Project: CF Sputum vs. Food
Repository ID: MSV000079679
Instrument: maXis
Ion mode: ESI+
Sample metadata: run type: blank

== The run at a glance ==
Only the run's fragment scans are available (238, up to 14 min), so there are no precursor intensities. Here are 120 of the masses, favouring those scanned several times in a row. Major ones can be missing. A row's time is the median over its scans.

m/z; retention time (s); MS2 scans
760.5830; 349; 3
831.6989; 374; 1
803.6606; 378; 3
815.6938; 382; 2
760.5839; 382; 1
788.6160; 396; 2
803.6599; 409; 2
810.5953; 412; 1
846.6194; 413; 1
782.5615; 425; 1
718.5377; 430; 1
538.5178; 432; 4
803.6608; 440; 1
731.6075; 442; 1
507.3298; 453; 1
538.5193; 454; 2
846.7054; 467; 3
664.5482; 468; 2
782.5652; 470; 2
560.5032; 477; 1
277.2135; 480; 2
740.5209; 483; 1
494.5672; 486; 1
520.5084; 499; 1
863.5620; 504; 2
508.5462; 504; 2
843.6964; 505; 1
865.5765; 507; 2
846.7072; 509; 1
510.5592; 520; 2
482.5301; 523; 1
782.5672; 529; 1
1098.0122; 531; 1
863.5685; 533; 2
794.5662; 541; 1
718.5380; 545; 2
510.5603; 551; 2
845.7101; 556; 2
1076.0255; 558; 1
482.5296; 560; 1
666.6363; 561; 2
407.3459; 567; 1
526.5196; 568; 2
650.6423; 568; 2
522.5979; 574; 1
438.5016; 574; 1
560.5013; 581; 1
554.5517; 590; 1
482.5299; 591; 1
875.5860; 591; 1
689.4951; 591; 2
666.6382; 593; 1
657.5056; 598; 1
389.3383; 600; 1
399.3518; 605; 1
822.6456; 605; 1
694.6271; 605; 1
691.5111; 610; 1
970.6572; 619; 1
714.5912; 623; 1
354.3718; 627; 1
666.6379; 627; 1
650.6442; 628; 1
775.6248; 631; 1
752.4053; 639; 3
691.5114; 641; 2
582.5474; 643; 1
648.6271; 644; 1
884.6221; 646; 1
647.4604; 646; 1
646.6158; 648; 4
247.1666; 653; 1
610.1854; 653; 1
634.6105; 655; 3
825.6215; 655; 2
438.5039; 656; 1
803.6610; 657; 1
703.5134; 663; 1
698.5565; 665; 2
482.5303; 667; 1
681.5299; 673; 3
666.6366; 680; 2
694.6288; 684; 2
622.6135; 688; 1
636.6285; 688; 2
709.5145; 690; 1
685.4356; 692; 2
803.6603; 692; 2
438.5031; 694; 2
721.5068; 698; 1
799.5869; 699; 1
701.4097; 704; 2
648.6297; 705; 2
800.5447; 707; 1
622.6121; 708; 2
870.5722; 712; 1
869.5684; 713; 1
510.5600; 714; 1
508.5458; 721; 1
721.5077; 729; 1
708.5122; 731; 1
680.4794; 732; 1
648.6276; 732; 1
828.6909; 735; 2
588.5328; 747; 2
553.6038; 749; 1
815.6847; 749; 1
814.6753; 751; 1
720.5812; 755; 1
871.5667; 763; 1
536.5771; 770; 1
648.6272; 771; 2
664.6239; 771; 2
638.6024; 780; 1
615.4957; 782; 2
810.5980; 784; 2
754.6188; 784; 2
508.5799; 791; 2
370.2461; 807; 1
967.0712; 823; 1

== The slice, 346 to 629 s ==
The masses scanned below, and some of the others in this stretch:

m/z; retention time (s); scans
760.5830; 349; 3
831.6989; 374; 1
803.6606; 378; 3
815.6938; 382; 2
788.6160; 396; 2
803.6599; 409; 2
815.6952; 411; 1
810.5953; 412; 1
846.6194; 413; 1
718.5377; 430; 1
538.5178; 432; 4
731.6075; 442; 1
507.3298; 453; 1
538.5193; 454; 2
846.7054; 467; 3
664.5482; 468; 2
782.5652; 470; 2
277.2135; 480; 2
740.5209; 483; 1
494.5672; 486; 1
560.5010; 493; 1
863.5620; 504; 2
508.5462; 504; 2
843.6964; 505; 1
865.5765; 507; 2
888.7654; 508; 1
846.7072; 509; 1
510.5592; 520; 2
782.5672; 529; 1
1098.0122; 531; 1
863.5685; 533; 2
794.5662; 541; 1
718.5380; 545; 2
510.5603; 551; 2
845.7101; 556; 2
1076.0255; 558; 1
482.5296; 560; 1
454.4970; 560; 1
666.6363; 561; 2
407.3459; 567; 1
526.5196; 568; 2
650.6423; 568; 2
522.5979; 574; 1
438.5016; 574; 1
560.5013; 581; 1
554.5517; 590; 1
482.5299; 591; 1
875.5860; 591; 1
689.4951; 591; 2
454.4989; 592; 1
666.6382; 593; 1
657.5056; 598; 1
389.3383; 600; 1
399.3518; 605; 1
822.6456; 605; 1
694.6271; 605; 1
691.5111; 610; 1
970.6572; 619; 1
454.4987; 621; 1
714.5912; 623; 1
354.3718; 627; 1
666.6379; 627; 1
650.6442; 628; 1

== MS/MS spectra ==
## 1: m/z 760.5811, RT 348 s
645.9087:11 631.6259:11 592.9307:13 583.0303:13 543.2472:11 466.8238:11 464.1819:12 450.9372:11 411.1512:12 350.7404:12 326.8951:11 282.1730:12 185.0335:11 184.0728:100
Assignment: phosphatidylcholine; PC 34:1; C42H82NO8P; [M+H]+. Sum composition; the individual chains are not resolved.

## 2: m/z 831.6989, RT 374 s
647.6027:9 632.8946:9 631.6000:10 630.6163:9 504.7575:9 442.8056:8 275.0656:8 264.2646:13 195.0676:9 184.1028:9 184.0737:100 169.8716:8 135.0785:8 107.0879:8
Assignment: Best ion formula, uncertain: C47H96N2O7P+. A better scan would help confirm this.
Assigned peaks:
630.6163 C42H80NO2+

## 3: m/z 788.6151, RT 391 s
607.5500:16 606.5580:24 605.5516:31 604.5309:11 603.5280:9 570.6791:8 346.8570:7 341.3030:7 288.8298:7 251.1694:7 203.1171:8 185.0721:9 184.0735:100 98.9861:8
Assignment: Fragments are those of a phosphatidylcholine. Mass fits PC 36:1, C44H86NO8P, as [M+H]+. Sum composition; the individual chains are not resolved.
Assigned peaks:
606.5580 C35H77NO4P+
605.5516 C39H73O4+
604.5309 C38H70NO4+

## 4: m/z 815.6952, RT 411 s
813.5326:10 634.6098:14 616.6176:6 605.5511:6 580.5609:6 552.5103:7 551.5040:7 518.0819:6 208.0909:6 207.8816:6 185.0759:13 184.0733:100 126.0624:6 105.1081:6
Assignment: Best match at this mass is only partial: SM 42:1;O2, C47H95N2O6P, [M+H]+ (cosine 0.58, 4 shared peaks).

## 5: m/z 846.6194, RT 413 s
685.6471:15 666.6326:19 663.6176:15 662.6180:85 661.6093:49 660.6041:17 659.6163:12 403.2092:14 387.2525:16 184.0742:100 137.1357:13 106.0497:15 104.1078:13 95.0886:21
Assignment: [M+H]+ of PS 40:1, C46H88NO10P (rule-based lipid annotation). Only the total of carbons and double bonds is known.
Assigned peaks:
660.6041 C39H83NO4P+
659.6163 C40H83O6+
403.2092 C16H36O9P+
106.0497 C3H8NO3+

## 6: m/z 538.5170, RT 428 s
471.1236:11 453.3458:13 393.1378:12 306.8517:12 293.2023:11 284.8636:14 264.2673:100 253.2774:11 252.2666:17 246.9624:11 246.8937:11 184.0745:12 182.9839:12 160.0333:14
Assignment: Level 3: Cer 18:1;O2/16:0 | C34H67NO3 | [M+H]+. Double-bond positions are not determined.

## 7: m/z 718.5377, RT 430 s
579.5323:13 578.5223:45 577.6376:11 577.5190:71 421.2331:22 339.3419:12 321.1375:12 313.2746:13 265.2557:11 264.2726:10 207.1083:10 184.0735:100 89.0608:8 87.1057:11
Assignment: The ion is C39H77NO8P+. Likely class: Glycerophospholipids.
Assigned peaks:
577.5190 C37H69O4+
313.2746 C19H37O3+

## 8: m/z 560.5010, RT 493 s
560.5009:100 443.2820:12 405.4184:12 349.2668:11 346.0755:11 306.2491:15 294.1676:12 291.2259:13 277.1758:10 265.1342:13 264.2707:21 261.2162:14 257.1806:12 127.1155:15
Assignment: The ion is C34H67NNaO3+. Another ion of the same compound would help confirm this.

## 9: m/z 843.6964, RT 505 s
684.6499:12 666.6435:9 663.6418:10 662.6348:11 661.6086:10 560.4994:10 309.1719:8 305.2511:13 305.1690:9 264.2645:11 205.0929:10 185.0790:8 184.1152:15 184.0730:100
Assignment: Tentatively the lipid LPC 40:3 (C48H92NO7P, [M+NH4]+).

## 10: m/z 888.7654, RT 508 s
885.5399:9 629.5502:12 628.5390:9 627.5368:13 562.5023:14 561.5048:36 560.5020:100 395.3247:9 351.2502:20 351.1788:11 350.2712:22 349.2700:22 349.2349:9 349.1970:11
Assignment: Unassigned.

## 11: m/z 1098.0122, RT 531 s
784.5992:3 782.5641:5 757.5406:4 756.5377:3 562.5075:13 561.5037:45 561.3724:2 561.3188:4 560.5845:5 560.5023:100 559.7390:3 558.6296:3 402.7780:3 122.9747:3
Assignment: Best ion formula, uncertain: C68H134N2NaO6+. Another ion of the same compound would help confirm this. Much of the strong signal is not assigned to this ion.

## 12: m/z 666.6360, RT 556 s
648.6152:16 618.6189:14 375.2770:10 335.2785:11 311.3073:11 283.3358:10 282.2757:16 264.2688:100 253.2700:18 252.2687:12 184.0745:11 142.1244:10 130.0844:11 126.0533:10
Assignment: Tentatively the lipid Cer 42:1;O3 (C42H83NO4, [M+H]+). A better scan would help confirm this.
Assigned peaks:
618.6189 C41H80NO2+ (CH4O2 lost)
283.3358 C20H43+
252.2687 C17H34N+

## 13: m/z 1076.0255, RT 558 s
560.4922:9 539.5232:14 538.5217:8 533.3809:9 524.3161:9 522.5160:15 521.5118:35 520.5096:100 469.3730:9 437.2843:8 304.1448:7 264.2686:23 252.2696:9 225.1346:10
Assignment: Best ion formula, uncertain: C68H135N2O6+. Another ion of the same compound would help confirm this. Much of the strong signal is not assigned to this ion.

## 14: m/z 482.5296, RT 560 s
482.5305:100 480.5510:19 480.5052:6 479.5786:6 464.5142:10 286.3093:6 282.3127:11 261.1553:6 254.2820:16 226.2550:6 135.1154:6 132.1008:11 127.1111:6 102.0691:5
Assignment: The ion is C32H68NO+. A better scan would help confirm this.

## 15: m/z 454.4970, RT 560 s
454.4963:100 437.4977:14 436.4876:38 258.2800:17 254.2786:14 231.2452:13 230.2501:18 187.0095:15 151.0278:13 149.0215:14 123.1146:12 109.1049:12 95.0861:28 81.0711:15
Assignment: Best ion formula, uncertain: C30H64NO+. A better scan would help confirm this. Much of the strong signal is not assigned to this ion.

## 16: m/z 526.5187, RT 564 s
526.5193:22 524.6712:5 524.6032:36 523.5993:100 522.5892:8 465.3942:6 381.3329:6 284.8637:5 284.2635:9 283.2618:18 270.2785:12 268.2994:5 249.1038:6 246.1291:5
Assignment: Best ion formula, uncertain: C33H68NO3+. The call may need more than this one scan. Much of the strong signal is not assigned to this ion.

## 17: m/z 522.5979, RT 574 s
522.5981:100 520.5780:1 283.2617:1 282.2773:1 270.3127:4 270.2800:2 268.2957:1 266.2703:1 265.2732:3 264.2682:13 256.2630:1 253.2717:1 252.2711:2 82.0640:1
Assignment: Best ion formula, uncertain: C36H76N+.

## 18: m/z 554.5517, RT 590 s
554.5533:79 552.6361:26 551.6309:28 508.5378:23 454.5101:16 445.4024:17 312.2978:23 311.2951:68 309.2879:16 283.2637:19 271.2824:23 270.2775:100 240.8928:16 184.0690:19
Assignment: Best ion formula, uncertain: C35H72NO3+. A better scan would help confirm this. Much of the strong signal is not assigned to this ion.

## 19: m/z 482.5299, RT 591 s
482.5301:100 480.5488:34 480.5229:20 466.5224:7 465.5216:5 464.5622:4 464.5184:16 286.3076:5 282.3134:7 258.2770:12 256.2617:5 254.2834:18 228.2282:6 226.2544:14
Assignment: Best ion formula, uncertain: C32H68NO+. A better scan would help confirm this.

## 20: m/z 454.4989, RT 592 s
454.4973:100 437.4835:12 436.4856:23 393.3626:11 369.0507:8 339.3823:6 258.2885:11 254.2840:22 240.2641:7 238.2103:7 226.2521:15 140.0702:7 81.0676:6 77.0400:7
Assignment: Best ion formula, uncertain: C30H64NO+.

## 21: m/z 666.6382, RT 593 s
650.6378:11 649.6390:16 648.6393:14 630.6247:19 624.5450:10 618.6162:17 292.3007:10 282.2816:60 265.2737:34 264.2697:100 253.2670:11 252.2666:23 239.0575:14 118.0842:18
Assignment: Probably Cer 42:1;O3, C42H83NO4, as [M+H]+.

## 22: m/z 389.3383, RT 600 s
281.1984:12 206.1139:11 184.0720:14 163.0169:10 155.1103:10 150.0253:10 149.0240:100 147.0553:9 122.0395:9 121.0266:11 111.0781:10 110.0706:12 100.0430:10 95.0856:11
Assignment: By mass alone: 95.0856 C7H11+.

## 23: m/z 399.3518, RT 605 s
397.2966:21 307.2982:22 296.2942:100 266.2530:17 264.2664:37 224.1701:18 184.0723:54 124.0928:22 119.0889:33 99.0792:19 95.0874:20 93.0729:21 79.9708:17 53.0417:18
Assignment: Unknown.

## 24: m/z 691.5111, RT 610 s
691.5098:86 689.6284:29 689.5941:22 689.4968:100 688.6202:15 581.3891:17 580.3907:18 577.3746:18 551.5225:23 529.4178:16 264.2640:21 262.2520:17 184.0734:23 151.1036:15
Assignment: Unassigned.

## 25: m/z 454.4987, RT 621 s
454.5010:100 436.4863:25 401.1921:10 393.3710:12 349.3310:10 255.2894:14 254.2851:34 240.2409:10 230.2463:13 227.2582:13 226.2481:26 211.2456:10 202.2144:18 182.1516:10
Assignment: Best ion formula, uncertain: C30H64NO+.

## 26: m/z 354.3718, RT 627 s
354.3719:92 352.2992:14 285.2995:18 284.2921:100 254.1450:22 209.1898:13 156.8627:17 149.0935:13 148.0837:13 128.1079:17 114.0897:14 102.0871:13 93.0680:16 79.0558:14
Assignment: Best ion formula, uncertain: C23H48NO+. Much of the strong signal is not assigned to this ion.

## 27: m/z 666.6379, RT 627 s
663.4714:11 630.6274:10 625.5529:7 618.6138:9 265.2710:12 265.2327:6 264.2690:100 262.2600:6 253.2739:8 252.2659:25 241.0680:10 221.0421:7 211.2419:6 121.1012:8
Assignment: Probably Cer 42:1;O3, C42H83NO4, as [M+H]+.
Assigned peaks:
211.2419 C15H31+
121.1012 C9H13+

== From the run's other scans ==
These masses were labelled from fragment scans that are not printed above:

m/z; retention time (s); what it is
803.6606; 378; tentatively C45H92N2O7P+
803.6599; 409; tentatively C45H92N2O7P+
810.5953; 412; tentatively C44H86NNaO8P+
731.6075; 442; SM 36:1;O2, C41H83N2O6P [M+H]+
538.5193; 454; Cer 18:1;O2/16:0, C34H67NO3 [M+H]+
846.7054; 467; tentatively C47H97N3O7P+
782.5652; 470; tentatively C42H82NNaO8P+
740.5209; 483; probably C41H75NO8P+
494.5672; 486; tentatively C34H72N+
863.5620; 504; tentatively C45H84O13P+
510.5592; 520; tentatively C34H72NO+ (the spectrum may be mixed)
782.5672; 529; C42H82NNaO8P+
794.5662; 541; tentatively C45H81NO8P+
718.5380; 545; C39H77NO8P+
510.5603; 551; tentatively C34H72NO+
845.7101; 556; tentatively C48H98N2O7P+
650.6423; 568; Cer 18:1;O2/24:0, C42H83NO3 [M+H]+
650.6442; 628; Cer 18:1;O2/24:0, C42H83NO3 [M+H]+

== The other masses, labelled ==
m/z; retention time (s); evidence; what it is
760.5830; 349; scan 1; PC 34:1, C42H82NO8P [M+H]+
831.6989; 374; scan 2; tentatively C47H96N2O7P+
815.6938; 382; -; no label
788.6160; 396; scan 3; PC 36:1, C44H86NO8P [M+H]+
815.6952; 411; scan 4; no label
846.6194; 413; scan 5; PS 40:1, C46H88NO10P [M+H]+
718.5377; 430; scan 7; C39H77NO8P+
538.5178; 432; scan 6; Cer 18:1;O2/16:0, C34H67NO3 [M+H]+
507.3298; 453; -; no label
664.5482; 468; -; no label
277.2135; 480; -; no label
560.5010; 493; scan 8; probably C34H67NNaO3+
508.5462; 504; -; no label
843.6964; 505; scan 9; tentatively LPC 40:3, C48H92NO7P [M+NH4]+
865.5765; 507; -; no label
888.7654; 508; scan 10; no label
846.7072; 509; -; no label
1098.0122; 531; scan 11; tentatively C68H134N2NaO6+ (the spectrum may be mixed)
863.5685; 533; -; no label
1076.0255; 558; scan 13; tentatively C68H135N2O6+ (the spectrum may be mixed)
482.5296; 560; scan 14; probably C32H68NO+
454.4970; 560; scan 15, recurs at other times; tentatively C30H64NO+ (the spectrum may be mixed) (perhaps background, or a peak's tail)
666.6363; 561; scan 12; tentatively Cer 42:1;O3, C42H83NO4 [M+H]+
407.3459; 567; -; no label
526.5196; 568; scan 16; tentatively C33H68NO3+ (the spectrum may be mixed)
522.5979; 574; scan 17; tentatively C36H76N+
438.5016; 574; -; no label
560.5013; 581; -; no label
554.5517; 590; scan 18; tentatively C35H72NO3+ (the spectrum may be mixed)
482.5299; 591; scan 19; tentatively C32H68NO+
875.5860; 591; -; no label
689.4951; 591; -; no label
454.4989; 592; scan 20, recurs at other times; tentatively C30H64NO+ (perhaps background, or a peak's tail)
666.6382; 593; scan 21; likely Cer 42:1;O3, C42H83NO4 [M+H]+
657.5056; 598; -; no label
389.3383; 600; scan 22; no label
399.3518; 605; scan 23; no label
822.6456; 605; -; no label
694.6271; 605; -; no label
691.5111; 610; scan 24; no label
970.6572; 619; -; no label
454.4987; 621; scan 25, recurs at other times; tentatively C30H64NO+ (perhaps background, or a peak's tail)
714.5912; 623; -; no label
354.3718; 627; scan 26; tentatively C23H48NO+ (the spectrum may be mixed)
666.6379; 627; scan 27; likely Cer 42:1;O3, C42H83NO4 [M+H]+